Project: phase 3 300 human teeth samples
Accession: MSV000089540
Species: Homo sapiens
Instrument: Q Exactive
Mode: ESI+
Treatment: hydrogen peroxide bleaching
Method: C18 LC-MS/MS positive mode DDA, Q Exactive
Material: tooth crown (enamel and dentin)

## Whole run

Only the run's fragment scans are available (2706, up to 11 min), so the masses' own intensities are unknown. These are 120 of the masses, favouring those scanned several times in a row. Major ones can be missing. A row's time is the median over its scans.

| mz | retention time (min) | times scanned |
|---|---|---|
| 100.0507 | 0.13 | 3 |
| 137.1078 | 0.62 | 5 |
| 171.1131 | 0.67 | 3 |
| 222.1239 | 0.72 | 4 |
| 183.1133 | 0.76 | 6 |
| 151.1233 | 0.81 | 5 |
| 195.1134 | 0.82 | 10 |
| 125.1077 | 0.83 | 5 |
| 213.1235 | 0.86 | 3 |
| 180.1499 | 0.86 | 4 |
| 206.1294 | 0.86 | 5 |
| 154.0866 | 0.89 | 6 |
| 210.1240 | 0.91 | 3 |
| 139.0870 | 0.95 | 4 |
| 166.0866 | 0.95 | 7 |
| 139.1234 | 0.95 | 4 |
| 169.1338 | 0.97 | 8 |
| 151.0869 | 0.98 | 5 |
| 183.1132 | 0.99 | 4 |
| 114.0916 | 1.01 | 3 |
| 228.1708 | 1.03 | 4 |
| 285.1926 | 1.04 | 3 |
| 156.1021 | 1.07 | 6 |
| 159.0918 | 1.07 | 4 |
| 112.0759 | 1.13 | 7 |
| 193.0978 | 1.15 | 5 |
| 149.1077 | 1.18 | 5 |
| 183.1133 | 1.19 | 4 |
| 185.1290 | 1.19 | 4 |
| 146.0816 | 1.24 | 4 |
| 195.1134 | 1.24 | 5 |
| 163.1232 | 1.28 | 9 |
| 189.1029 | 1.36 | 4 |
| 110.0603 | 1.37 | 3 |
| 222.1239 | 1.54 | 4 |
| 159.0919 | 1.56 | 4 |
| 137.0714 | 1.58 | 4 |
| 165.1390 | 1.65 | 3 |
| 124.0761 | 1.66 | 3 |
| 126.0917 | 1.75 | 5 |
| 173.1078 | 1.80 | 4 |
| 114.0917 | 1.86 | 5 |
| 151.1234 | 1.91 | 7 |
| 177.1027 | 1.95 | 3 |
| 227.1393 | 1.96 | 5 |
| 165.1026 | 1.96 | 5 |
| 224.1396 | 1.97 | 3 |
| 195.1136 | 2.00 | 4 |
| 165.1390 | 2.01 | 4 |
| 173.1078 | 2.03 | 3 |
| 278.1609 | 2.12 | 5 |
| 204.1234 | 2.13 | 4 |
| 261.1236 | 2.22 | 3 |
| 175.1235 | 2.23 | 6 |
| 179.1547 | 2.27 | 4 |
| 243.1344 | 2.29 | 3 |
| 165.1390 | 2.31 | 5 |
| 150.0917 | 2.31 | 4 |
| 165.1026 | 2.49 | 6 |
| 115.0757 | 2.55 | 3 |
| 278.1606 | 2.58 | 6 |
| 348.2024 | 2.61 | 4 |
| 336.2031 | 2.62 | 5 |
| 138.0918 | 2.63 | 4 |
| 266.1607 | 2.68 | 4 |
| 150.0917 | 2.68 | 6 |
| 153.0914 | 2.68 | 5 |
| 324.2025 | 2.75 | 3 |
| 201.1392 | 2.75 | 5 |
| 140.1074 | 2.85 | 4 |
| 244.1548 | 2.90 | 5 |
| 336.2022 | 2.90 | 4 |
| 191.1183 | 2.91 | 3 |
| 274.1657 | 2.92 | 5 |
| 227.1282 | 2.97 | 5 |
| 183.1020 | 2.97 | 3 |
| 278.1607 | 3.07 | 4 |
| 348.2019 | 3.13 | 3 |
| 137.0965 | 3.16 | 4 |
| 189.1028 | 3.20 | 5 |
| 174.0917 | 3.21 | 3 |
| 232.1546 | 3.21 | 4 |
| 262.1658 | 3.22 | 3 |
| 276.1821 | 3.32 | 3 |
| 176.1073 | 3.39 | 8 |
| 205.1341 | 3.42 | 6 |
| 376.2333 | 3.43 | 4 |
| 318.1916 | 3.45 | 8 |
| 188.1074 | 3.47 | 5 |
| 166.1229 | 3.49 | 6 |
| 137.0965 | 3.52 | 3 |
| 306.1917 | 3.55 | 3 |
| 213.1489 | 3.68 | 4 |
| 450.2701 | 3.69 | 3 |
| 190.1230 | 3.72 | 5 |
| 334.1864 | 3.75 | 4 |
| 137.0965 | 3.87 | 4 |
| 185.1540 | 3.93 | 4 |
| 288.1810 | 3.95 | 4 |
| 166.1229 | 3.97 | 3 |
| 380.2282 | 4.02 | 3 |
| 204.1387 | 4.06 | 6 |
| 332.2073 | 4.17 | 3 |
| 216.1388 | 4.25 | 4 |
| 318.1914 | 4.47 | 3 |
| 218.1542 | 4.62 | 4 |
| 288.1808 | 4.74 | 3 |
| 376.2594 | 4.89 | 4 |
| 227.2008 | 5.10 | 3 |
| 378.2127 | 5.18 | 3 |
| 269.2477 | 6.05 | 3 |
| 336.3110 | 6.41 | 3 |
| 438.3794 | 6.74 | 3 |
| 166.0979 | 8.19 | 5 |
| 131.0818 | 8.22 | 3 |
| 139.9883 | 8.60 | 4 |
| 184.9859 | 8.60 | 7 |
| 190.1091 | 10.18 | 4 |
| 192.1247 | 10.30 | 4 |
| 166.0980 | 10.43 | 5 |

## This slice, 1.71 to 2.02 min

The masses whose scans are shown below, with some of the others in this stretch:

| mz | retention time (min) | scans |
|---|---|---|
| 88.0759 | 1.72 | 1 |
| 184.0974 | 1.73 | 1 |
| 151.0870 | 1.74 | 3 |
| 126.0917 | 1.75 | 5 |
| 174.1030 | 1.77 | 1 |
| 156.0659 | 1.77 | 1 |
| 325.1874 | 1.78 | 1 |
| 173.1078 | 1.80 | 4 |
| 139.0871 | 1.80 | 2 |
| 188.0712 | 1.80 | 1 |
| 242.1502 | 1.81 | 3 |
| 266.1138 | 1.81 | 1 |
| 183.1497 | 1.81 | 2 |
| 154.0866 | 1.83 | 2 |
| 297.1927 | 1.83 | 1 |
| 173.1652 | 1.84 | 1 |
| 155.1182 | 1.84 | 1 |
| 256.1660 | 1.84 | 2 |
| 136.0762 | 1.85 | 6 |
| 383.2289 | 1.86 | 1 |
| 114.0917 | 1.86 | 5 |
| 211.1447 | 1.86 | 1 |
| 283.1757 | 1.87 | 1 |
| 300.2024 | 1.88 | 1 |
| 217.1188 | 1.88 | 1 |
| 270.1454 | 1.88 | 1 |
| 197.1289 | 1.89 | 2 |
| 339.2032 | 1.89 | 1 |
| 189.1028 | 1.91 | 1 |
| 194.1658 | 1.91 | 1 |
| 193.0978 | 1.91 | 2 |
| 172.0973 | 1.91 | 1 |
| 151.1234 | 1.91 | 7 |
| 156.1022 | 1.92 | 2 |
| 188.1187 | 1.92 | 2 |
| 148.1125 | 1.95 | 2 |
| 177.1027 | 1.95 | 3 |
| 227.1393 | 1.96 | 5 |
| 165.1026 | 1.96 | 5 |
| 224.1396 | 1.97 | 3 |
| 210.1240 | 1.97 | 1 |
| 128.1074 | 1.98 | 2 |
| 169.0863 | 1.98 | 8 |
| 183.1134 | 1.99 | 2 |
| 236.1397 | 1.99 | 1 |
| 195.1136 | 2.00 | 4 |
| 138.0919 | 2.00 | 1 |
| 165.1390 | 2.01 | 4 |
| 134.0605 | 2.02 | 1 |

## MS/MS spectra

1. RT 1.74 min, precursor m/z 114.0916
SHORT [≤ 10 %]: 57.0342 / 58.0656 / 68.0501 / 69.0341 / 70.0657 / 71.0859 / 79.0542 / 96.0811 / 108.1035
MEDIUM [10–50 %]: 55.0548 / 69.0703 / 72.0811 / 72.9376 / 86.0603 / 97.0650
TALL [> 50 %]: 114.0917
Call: The ion is C6H12NO+. (p = 1.00).
Annotated peaks: 114.0917 C6H12NO+ (precursor) | 97.0650 C6H9O+ (loss of NH3) | 96.0811 C6H10N+ (loss of H2O) | 86.0603 C4H8NO+ (loss of C2H4) | 79.0542 C6H7+ (loss of H2O + NH3) | 72.0811 C4H10N+ (loss of C2H2O) | 71.0859 C5H11+ (loss of HNCO) | 70.0657 C4H8N+ (loss of C2H4O) | 69.0703 C5H9+ (loss of CH3NO) | 69.0341 C4H5O+ (loss of C2H7N) | 68.0501 C4H6N+ (loss of C2H6O) | 58.0656 C3H8N+ (loss of C3H4O) | 57.0342 C3H5O+ (loss of C3H7N) | 55.0548 C4H7+ (loss of C2H5NO)

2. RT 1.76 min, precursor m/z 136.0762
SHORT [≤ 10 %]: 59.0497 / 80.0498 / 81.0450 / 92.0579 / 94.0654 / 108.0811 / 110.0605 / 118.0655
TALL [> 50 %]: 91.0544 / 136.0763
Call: The ion is C8H10NO+. (p = 1.00). Likely class: Benzene and substituted derivatives.
Annotated peaks: 136.0763 C8H10NO+ (precursor) | 91.0544 C7H7+ (loss of CH3NO)

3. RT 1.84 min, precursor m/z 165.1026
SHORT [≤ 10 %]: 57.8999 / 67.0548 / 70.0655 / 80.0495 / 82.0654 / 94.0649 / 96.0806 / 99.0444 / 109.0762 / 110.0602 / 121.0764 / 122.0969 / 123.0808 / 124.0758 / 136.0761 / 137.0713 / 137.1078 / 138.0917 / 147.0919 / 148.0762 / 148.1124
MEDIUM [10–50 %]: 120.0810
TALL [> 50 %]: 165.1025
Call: The ion is C9H13N2O+. (p = 0.93).
Annotated peaks: 165.1025 C9H13N2O+ (precursor) | 148.0762 C9H10NO+ (loss of NH3) | 147.0919 C9H11N2+ (loss of H2O) | 138.0917 C8H12NO+ (loss of HCN) | 137.1078 C8H13N2+ (loss of CO) | 137.0713 C7H9N2O+ (loss of C2H4) | 136.0761 C8H10NO+ (loss of CH3N) | 124.0758 C7H10NO+ (loss of C2H3N) | 123.0808 C8H11O+ (loss of CH2N2) | 122.0969 C8H12N+ (loss of HNCO) | 121.0764 C7H9N2+ (loss of C2H4O) | 120.0810 C8H10N+ (loss of CH3NO) | 110.0602 C6H8NO+ (loss of C3H5N) | 109.0762 C6H9N2+ (loss of C3H4O) | 96.0806 C6H10N+ (loss of C3H3NO) | 94.0649 C6H8N+ (loss of C3H5NO) | 82.0654 C5H8N+ (loss of C4H5NO) | 80.0495 C5H6N+ (loss of C4H7NO) | 70.0655 C4H8N+ (loss of C5H5NO) | 67.0548 C5H7+ (loss of C4H6N2O)

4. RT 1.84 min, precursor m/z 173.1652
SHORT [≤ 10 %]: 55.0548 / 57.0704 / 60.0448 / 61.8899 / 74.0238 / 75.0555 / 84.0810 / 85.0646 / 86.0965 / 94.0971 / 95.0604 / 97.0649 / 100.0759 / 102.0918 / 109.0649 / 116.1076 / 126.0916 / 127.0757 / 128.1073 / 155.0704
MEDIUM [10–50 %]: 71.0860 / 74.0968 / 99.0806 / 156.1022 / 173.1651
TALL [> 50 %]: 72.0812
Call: Ion C9H21N2O+, likely [M+H]+ of C9H20N2O; structure open. (p = 0.93).
Annotated peaks: 173.1651 C9H21N2O+ (precursor) | 128.1073 C7H14NO+ (loss of C2H7N) | 99.0806 C6H11O+ (loss of C3H10N2) | 86.0965 C5H12N+ (loss of C4H9NO) | 84.0810 C5H10N+ (loss of C4H11NO) | 75.0555 C2H7N2O+ (loss of C7H14) | 74.0968 C4H12N+ (loss of C5H9NO) | 72.0812 C4H10N+ (loss of C5H11NO) | 71.0860 C5H11+ (loss of C4H10N2O) | 55.0548 C4H7+ (loss of C5H14N2O)

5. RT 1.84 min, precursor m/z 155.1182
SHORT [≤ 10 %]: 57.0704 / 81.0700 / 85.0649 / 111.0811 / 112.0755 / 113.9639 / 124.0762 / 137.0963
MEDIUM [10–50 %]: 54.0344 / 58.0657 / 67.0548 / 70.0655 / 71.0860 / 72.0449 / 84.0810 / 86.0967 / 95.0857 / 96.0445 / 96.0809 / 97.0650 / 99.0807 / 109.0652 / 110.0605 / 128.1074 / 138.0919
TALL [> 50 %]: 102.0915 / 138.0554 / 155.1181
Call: The ion is C8H15N2O+. (p = 0.93).
Annotated peaks: 155.1181 C8H15N2O+ (precursor) | 138.0919 C8H12NO+ (loss of NH3) | 128.1074 C7H14NO+ (loss of HCN) | 124.0762 C7H10NO+ (loss of CH5N) | 112.0755 C6H10NO+ (loss of C2H5N) | 111.0811 C7H11O+ (loss of CH4N2) | 110.0605 C6H8NO+ (loss of C2H7N) | 109.0652 C7H9O+ (loss of CH6N2) | 102.0915 C5H12NO+ (loss of C3H3N) | 99.0807 C6H11O+ (loss of C2H4N2) | 97.0650 C6H9O+ (loss of C2H6N2) | 96.0809 C6H10N+ (loss of C2H5NO) | 96.0445 C5H6NO+ (loss of C3H9N) | 95.0857 C7H11+ (loss of CH4N2O) | 86.0967 C5H12N+ (loss of C3H3NO) | 85.0649 C5H9O+ (loss of C3H6N2) | 84.0810 C5H10N+ (loss of C3H5NO) | 81.0700 C6H9+ (loss of C2H6N2O) | 72.0449 C3H6NO+ (loss of C5H9N) | 71.0860 C5H11+ (loss of C3H4N2O) | 70.0655 C4H8N+ (loss of C4H7NO) | 67.0548 C5H7+ (loss of C3H8N2O) | 58.0657 C3H8N+ (loss of C5H7NO) | 57.0704 C4H9+ (loss of C4H6N2O) | 54.0344 C3H4N+ (loss of C5H11NO)

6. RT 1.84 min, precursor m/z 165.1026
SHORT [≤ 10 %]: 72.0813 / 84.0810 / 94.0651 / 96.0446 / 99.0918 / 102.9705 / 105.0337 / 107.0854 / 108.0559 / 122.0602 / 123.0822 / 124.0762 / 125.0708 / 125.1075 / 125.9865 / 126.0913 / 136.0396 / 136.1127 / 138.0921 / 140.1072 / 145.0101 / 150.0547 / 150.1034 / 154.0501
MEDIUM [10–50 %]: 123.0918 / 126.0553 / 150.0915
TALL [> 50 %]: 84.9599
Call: The ion is C9H13N2O+. This scan alone may not settle the call. Much of the strong signal is not assigned to this ion.

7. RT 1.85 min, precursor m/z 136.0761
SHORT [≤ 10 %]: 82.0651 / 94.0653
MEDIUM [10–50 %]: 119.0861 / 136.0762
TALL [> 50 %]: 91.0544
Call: The ion is C8H10NO+. (p = 0.93).
Annotated peaks: 136.0762 C8H10NO+ (precursor) | 91.0544 C7H7+ (loss of CH3NO)

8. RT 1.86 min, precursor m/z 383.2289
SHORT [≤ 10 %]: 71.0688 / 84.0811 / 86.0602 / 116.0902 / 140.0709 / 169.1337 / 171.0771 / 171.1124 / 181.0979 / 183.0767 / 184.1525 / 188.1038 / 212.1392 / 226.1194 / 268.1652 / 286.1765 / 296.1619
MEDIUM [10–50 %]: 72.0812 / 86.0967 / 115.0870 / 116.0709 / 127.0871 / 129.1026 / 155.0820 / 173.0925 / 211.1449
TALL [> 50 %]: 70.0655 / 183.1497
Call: Ion C18H31N4O5+, likely [M+H]+ of C18H30N4O5; structure open. (p = 0.95).
Annotated peaks: 296.1619 C14H22N3O4+ (loss of C4H9NO) | 286.1765 C13H24N3O4+ (loss of C5H7NO) | 211.1449 C11H19N2O2+ (loss of C7H12N2O3) | 183.1497 C10H19N2O+ | 173.0925 C7H13N2O3+ | 169.1337 C9H17N2O+ | 155.0820 C7H11N2O2+ | 129.1026 C6H13N2O+ | 127.0871 C6H11N2O+ | 116.0709 C5H10NO2+ | 115.0870 C5H11N2O+ | 86.0967 C5H12N+ | 86.0602 C4H8NO+ | 72.0812 C4H10N+ | 70.0655 C4H8N+
Ranked candidates for C18H30N4O5 [M+H]+: CCC(C)C(NC(=O)C1CCCN1)C(=O)NCC(=O)N1CCCC1C(=O)O (in silico) (0.07) | CC(C)CC(NC(=O)C1CCCN1)C(=O)NCC(=O)N1CCCC1C(=O)O (in silico) (0.06) | not listed (0.87)

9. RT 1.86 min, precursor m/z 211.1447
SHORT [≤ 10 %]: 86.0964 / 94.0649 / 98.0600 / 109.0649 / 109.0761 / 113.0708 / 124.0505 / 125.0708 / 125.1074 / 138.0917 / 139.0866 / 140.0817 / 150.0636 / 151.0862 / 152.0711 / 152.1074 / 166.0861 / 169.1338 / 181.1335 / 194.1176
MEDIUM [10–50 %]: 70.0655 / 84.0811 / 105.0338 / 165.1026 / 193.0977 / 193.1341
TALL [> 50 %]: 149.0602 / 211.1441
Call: The ion is C11H19N2O2+. (p = 0.99).
Annotated peaks: 211.1441 C11H19N2O2+ (precursor) | 194.1176 C11H16NO2+ (loss of NH3) | 193.1341 C11H17N2O+ (loss of H2O) | 181.1335 C10H17N2O+ (loss of CH2O) | 169.1338 C9H17N2O+ (loss of C2H2O) | 166.0861 C9H12NO2+ (loss of C2H7N) | 165.1026 C9H13N2O+ (loss of C2H6O) | 152.1074 C9H14NO+ (loss of C2H5NO) | 152.0711 C8H10NO2+ (loss of C3H9N) | 151.0862 C8H11N2O+ (loss of C3H8O) | 139.0866 C7H11N2O+ (loss of C4H8O) | 138.0917 C8H12NO+ (loss of C3H7NO) | 125.1074 C7H13N2+ (loss of C4H6O2) | 125.0708 C6H9N2O+ (loss of C5H10O) | 113.0708 C5H9N2O+ (loss of C6H10O) | 109.0761 C6H9N2+ (loss of C5H10O2) | 109.0649 C7H9O+ (loss of C4H10N2O) | 105.0338 C7H5O+ | 98.0600 C5H8NO+ (loss of C6H11NO) | 94.0649 C6H8N+ (loss of C5H11NO2) | 86.0964 C5H12N+ (loss of C6H7NO2) | 84.0811 C5H10N+ (loss of C6H9NO2) | 70.0655 C4H8N+ (loss of C7H11NO2)

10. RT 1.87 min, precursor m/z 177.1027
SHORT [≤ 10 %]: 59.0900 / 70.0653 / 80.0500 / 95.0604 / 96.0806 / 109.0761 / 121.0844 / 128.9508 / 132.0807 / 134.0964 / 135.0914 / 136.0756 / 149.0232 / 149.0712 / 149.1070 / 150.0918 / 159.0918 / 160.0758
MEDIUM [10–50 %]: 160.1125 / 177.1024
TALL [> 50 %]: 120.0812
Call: The ion is C10H13N2O+. (p = 0.99).
Annotated peaks: 177.1024 C10H13N2O+ (precursor) | 160.0758 C10H10NO+ (loss of NH3) | 149.1070 C9H13N2+ (loss of CO) | 120.0812 C8H10N+ (loss of C2H3NO) | 109.0761 C6H9N2+ (loss of C4H4O) | 95.0604 C5H7N2+ (loss of C5H6O)

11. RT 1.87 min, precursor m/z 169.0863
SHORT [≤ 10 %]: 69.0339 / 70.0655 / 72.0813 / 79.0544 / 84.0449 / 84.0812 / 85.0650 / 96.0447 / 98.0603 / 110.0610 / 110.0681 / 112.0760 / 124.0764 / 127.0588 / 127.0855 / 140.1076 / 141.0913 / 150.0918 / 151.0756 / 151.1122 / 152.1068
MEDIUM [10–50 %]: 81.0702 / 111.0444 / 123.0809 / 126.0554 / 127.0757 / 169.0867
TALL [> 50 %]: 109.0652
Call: The ion is C9H13O3+. (p = 1.00).
Annotated peaks: 169.0867 C9H13O3+ (precursor) | 151.0756 C9H11O2+ (loss of H2O) | 141.0913 C8H13O2+ (loss of CO) | 127.0757 C7H11O2+ (loss of C2H2O) | 123.0809 C8H11O+ (loss of CH2O2) | 111.0444 C6H7O2+ (loss of C3H6O) | 109.0652 C7H9O+ (loss of C2H4O2) | 85.0650 C5H9O+ (loss of C4H4O2) | 81.0702 C6H9+ (loss of C3H4O3) | 79.0544 C6H7+ (loss of C3H6O3) | 69.0339 C4H5O+ (loss of C5H8O2)

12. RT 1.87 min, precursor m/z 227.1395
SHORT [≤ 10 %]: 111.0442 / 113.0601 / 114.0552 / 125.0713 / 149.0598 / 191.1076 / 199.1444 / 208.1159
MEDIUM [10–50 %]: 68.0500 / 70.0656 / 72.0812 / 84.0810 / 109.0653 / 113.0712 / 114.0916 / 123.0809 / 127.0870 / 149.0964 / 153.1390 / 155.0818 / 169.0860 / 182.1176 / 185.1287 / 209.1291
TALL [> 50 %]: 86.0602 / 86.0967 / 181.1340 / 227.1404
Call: Ion C11H19N2O3+, likely [M+H]+ of C11H18N2O3; structure open. (p = 0.98).
Annotated peaks: 227.1404 C11H19N2O3+ (precursor) | 209.1291 C11H17N2O2+ (loss of H2O) | 199.1444 C10H19N2O2+ (loss of CO) | 185.1287 C9H17N2O2+ (loss of C2H2O) | 182.1176 C10H16NO2+ (loss of CH3NO) | 181.1340 C10H17N2O+ (loss of CH2O2) | 169.0860 C9H13O3+ (loss of C2H6N2) | 155.0818 C7H11N2O2+ (loss of C4H8O) | 153.1390 C9H17N2+ (loss of C2H2O3) | 149.0964 C10H13O+ (loss of CH6N2O2) | 149.0598 C9H9O2+ | 127.0870 C6H11N2O+ (loss of C5H8O2) | 125.0713 C6H9N2O+ (loss of C5H10O2) | 123.0809 C8H11O+ (loss of C3H8N2O2) | 114.0916 C6H12NO+ (loss of C5H7NO2) | 114.0552 C5H8NO2+ (loss of C6H11NO) | 113.0712 C5H9N2O+ (loss of C6H10O2) | 113.0601 C6H9O2+ (loss of C5H10N2O) | 111.0442 C6H7O2+ (loss of C5H12N2O) | 109.0653 C7H9O+ (loss of C4H10N2O2) | 86.0967 C5H12N+ (loss of C6H7NO3) | 86.0602 C4H8NO+ (loss of C7H11NO2) | 84.0810 C5H10N+ (loss of C6H9NO3) | 72.0812 C4H10N+ (loss of C7H9NO3) | 70.0656 C4H8N+ (loss of C7H11NO3) | 68.0500 C4H6N+ (loss of C7H13NO3)

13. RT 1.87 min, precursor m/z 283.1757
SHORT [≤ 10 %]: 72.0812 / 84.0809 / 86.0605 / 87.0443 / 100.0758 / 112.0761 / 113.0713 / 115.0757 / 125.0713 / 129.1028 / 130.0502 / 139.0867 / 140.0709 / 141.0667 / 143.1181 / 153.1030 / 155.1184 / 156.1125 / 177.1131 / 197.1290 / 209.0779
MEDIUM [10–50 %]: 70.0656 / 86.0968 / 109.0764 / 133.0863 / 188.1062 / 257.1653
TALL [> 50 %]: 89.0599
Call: By mass alone: 153.1030 C8H13N2O+, 143.1181 C7H15N2O+, 140.0709 C7H10NO2+, 133.0863 C6H13O3+, 113.0713 C5H9N2O+, 109.0764 C6H9N2+, 100.0758 C5H10NO+, 89.0599 C4H9O2+, 86.0968 C5H12N+, 84.0809 C5H10N+, 72.0812 C4H10N+, 70.0656 C4H8N+. Commonly read as 133.0863 (polyethylene glycol unit), 89.0599 (polyethylene glycol unit), 70.0656 (proline immonium), though other structures fit. No confident formula. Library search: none.

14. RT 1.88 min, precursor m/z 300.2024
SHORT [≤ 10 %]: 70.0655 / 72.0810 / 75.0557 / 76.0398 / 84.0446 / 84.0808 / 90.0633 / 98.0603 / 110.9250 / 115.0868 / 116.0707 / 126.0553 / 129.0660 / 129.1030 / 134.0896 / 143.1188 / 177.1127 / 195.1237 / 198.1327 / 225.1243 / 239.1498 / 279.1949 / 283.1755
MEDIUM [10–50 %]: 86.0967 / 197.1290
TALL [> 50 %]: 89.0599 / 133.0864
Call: The ion is C12H30NO7+. (p = 1.00).
Annotated peaks: 283.1755 C12H27O7+ (loss of NH3) | 133.0864 C6H13O3+ | 89.0599 C4H9O2+

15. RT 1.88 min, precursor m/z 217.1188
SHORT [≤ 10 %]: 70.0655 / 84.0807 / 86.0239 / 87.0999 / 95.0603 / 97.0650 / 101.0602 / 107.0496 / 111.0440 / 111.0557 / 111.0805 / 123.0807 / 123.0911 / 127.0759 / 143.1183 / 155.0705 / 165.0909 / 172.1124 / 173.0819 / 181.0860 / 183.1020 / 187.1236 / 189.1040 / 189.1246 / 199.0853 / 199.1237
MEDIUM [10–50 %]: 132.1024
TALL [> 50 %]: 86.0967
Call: Ion C9H17N2O4+, likely [M+H]+ of C9H16N2O4; structure open. (p = 0.99).
Annotated peaks: 143.1183 C7H15N2O+ (loss of C2H2O3) | 132.1024 C6H14NO2+ (loss of C3H3NO2) | 86.0967 C5H12N+ (loss of C4H5NO4)
Ranked candidates for C9H16N2O4 [M+H]+: 2-[(2-formamidoacetyl)amino]-4-methylpentanoic acid, CC(C)CC(NC(=O)CNC=O)C(=O)O (0.18) | not listed (0.82)

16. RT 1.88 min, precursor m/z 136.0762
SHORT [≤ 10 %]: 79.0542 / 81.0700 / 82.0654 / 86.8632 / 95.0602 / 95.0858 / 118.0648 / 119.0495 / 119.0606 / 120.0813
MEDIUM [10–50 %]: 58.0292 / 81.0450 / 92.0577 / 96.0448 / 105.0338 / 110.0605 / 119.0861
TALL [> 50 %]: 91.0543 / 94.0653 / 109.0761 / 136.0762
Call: The ion is C8H10NO+. (p = 1.00).
Annotated peaks: 136.0762 C8H10NO+ (precursor) | 119.0495 C8H7O+ (loss of NH3) | 118.0648 C8H8N+ (loss of H2O) | 110.0605 C6H8NO+ (loss of C2H2) | 105.0338 C7H5O+ (loss of CH5N) | 96.0448 C5H6NO+ (loss of C3H4) | 94.0653 C6H8N+ (loss of C2H2O) | 91.0543 C7H7+ (loss of CH3NO) | 82.0654 C5H8N+ (loss of C3H2O) | 81.0700 C6H9+ (loss of C2HNO) | 79.0542 C6H7+ (loss of C2H3NO) | 58.0292 C2H4NO+ (loss of C6H6)

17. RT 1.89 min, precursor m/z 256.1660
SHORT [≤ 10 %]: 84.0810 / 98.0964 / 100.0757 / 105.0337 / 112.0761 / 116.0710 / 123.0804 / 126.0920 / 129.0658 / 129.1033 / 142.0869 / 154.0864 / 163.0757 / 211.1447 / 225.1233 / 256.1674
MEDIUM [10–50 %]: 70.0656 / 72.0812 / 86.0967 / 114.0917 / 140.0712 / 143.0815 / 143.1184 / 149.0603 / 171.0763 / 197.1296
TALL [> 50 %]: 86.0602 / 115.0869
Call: Ion formula probably C12H22N3O3+. (p = 0.82).
Annotated peaks: 256.1674 C12H22N3O3+ (precursor) | 211.1447 C11H19N2O2+ (loss of CH3NO) | 197.1296 C10H17N2O2+ (loss of C2H5NO) | 171.0763 C7H11N2O3+ (loss of C5H11N) | 163.0757 C10H11O2+ | 154.0864 C8H12NO2+ (loss of C4H10N2O) | 149.0603 C9H9O2+ | 143.1184 C7H15N2O+ (loss of C5H7NO2) | 143.0815 C6H11N2O2+ (loss of C6H11NO) | 142.0869 C7H12NO2+ (loss of C5H10N2O) | 140.0712 C7H10NO2+ (loss of C5H12N2O) | 129.1033 C6H13N2O+ (loss of C6H9NO2) | 129.0658 C5H9N2O2+ (loss of C7H13NO) | 126.0920 C7H12NO+ (loss of C5H10N2O2) | 116.0710 C5H10NO2+ (loss of C7H12N2O) | 115.0869 C5H11N2O+ (loss of C7H11NO2) | 114.0917 C6H12NO+ (loss of C6H10N2O2) | 112.0761 C6H10NO+ (loss of C6H12N2O2) | 105.0337 C7H5O+ | 100.0757 C5H10NO+ (loss of C7H12N2O2) | 98.0964 C6H12N+ (loss of C6H10N2O3) | 86.0967 C5H12N+ (loss of C7H10N2O3) | 86.0602 C4H8NO+ (loss of C8H14N2O2) | 84.0810 C5H10N+ (loss of C7H12N2O3) | 72.0812 C4H10N+ (loss of C8H12N2O3) | 70.0656 C4H8N+ (loss of C8H14N2O3)

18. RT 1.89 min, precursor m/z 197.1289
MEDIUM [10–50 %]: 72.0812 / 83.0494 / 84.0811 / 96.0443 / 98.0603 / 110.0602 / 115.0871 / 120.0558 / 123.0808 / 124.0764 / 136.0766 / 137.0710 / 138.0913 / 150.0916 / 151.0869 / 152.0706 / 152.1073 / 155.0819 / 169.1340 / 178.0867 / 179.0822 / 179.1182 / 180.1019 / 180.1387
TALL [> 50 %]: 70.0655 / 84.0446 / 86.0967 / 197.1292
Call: The ion is C10H17N2O2+. (p = 0.98).
Annotated peaks: 197.1292 C10H17N2O2+ (precursor) | 180.1019 C10H14NO2+ (loss of NH3) | 179.1182 C10H15N2O+ (loss of H2O) | 169.1340 C9H17N2O+ (loss of CO) | 155.0819 C7H11N2O2+ (loss of C3H6) | 152.1073 C9H14NO+ (loss of CH3NO) | 152.0706 C8H10NO2+ (loss of C2H7N) | 151.0869 C8H11N2O+ (loss of C2H6O) | 150.0916 C9H12NO+ (loss of CH5NO) | 138.0913 C8H12NO+ (loss of C2H5NO) | 137.0710 C7H9N2O+ (loss of C3H8O) | 136.0766 C8H10NO+ (loss of C2H7NO) | 124.0764 C7H10NO+ (loss of C3H7NO) | 123.0808 C8H11O+ (loss of C2H6N2O) | 115.0871 C5H11N2O+ (loss of C5H6O) | 110.0602 C6H8NO+ (loss of C4H9NO) | 98.0603 C5H8NO+ (loss of C5H9NO) | 96.0443 C5H6NO+ (loss of C5H11NO) | 86.0967 C5H12N+ (loss of C5H5NO2) | 84.0811 C5H10N+ (loss of C5H7NO2) | 84.0446 C4H6NO+ (loss of C6H11NO) | 83.0494 C5H7O+ (loss of C5H10N2O) | 72.0812 C4H10N+ (loss of C6H7NO2) | 70.0655 C4H8N+ (loss of C6H9NO2)

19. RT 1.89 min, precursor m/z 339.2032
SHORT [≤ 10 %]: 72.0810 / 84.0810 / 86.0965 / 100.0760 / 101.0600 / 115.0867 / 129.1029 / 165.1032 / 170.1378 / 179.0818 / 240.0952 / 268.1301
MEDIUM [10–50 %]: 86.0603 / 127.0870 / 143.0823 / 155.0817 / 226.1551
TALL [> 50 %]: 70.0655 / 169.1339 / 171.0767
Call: Ion C16H27N4O4+, likely [M+H]+ of C16H26N4O4; structure open. (p = 0.99).
Annotated peaks: 268.1301 C12H18N3O4+ (loss of C4H9N) | 226.1551 C11H20N3O2+ (loss of C5H7NO2) | 171.0767 C7H11N2O3+ (loss of C9H16N2O) | 169.1339 C9H17N2O+ (loss of C7H10N2O3) | 155.0817 C7H11N2O2+ (loss of C9H16N2O2) | 143.0823 C6H11N2O2+ (loss of C10H16N2O2) | 127.0870 C6H11N2O+ | 115.0867 C5H11N2O+ | 100.0760 C5H10NO+ | 86.0965 C5H12N+ | 86.0603 C4H8NO+ | 84.0810 C5H10N+ | 72.0810 C4H10N+ | 70.0655 C4H8N+

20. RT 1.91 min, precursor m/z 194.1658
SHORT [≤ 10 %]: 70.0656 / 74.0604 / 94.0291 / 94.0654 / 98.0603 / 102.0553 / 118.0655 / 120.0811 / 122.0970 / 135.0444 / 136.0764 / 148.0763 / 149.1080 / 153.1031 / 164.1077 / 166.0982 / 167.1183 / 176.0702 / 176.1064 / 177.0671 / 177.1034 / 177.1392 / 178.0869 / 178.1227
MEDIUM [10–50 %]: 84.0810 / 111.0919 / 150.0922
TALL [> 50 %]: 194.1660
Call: Ion formula probably C11H20N3+. (p = 0.75).
Annotated peaks: 194.1660 C11H20N3+ (precursor) | 177.1392 C11H17N2+ (loss of NH3) | 149.1080 C9H13N2+ (loss of C2H7N) | 122.0970 C8H12N+ (loss of C3H8N2) | 120.0811 C8H10N+ (loss of C3H10N2) | 111.0919 C6H11N2+ (loss of C5H9N) | 94.0654 C6H8N+ (loss of C5H12N2) | 84.0810 C5H10N+ (loss of C6H10N2) | 70.0656 C4H8N+ (loss of C7H12N2)

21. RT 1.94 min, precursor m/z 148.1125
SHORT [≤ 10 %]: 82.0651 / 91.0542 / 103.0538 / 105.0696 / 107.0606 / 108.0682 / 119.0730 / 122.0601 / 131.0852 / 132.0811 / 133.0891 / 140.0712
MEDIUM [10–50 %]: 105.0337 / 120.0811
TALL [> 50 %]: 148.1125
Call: The ion is C10H14N+. (p = 0.93).
Annotated peaks: 148.1125 C10H14N+ (precursor) | 133.0891 C9H11N+• | 132.0811 C9H10N+ (loss of CH4) | 131.0852 C10H11+ (loss of NH3) | 120.0811 C8H10N+ (loss of C2H4) | 119.0730 C8H9N+• | 105.0696 C8H9+ (loss of C2H5N) | 103.0538 C8H7+ (loss of C2H7N) | 91.0542 C7H7+ (loss of C3H7N) | 82.0651 C5H8N+ (loss of C5H6)

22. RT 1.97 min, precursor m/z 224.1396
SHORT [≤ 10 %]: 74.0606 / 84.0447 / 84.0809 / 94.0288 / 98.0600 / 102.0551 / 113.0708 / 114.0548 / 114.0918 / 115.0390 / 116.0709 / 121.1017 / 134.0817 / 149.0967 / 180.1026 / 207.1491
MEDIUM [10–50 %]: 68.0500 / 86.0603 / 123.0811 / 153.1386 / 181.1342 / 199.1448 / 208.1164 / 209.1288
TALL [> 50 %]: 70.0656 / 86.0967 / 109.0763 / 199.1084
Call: Ion formula probably C11H18N3O2+. (p = 0.72).
Annotated peaks: 181.1342 C10H17N2O+ (loss of HNCO) | 180.1026 C10H14NO2+ (loss of CH4N2) | 153.1386 C9H17N2+ (loss of C2HNO2) | 149.0967 C10H13O+ (loss of CH5N3O) | 123.0811 C8H11O+ (loss of C3H7N3O) | 121.1017 C9H13+ (loss of C2H5N3O2) | 116.0709 C5H10NO2+ (loss of C6H8N2) | 114.0918 C6H12NO+ (loss of C5H6N2O) | 114.0548 C5H8NO2+ (loss of C6H10N2) | 113.0708 C5H9N2O+ (loss of C6H9NO) | 109.0763 C6H9N2+ (loss of C5H9NO2) | 102.0551 C4H8NO2+ (loss of C7H10N2) | 98.0600 C5H8NO+ (loss of C6H10N2O) | 94.0288 C5H4NO+ (loss of C6H14N2O) | 86.0967 C5H12N+ (loss of C6H6N2O2) | 86.0603 C4H8NO+ (loss of C7H10N2O) | 84.0809 C5H10N+ (loss of C6H8N2O2) | 84.0447 C4H6NO+ (loss of C7H12N2O) | 74.0606 C3H8NO+ (loss of C8H10N2O) | 70.0656 C4H8N+ (loss of C7H10N2O2) | 68.0500 C4H6N+ (loss of C7H12N2O2)

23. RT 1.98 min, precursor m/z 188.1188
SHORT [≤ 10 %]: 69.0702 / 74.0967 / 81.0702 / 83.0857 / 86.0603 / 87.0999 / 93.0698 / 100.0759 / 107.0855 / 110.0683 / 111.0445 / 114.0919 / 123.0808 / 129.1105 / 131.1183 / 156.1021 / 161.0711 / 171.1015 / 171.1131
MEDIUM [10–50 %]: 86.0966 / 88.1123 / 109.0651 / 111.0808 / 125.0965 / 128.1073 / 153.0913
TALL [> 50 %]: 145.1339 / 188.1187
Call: By mass alone: 125.0965 C8H13O+, 123.0808 C8H11O+, 111.0808 C7H11O+, 109.0651 C7H9O+, 107.0855 C8H11+, 93.0698 C7H9+, 88.1123 C5H14N+, 86.0966 C5H12N+, 83.0857 C6H11+, 81.0702 C6H9+, 74.0967 C4H12N+, 69.0702 C5H9+. Commonly read as 86.0966 (leucine or isoleucine immonium), though other structures fit. No confident formula. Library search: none.

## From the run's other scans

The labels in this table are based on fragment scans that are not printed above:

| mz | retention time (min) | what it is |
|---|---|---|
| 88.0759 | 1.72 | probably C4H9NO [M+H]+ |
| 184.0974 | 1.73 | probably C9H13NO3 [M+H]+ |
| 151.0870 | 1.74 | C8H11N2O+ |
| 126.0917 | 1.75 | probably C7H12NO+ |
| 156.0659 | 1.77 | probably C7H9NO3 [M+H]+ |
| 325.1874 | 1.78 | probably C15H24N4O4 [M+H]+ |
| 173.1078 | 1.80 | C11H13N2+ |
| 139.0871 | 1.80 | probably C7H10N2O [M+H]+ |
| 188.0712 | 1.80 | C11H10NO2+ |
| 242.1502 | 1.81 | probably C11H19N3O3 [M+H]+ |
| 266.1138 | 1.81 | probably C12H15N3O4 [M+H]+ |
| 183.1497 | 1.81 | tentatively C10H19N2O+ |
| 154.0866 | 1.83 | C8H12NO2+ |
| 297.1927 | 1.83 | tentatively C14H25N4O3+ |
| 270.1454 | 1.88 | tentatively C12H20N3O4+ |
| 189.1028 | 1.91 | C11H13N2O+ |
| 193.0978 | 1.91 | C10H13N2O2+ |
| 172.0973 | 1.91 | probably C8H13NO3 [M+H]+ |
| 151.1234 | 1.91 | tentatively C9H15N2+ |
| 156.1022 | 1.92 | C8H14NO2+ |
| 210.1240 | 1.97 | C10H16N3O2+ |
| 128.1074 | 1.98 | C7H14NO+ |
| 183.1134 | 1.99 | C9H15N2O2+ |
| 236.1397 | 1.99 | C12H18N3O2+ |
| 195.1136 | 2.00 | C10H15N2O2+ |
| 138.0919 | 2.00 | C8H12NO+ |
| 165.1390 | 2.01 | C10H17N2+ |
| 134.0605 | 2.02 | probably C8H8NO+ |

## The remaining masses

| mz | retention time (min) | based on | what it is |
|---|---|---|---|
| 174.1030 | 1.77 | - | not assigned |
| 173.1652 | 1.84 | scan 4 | probably C9H20N2O [M+H]+ |
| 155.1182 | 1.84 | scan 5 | C8H15N2O+ |
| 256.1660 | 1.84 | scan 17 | tentatively C12H22N3O3+ |
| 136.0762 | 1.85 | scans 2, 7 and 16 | C8H10NO+ |
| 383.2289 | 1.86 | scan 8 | probably C18H30N4O5 [M+H]+ |
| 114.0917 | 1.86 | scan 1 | C6H12NO+ |
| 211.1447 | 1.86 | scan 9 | C11H19N2O2+ |
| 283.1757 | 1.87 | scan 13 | not assigned |
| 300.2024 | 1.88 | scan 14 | C12H30NO7+ |
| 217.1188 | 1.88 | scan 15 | probably C9H16N2O4 [M+H]+ |
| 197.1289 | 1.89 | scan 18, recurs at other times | C10H17N2O2+ (perhaps background, or a peak's tail) |
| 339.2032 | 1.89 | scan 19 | probably C16H26N4O4 [M+H]+ |
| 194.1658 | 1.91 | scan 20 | tentatively C11H20N3+ |
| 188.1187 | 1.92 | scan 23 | not assigned |
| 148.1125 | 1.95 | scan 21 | C10H14N+ |
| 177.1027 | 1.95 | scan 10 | C10H13N2O+ |
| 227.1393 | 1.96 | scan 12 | probably C11H18N2O3 [M+H]+ |
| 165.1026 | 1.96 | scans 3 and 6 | C9H13N2O+ |
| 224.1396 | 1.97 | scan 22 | tentatively C11H18N3O2+ |
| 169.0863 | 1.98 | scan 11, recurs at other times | C9H13O3+ (perhaps background, or a peak's tail) |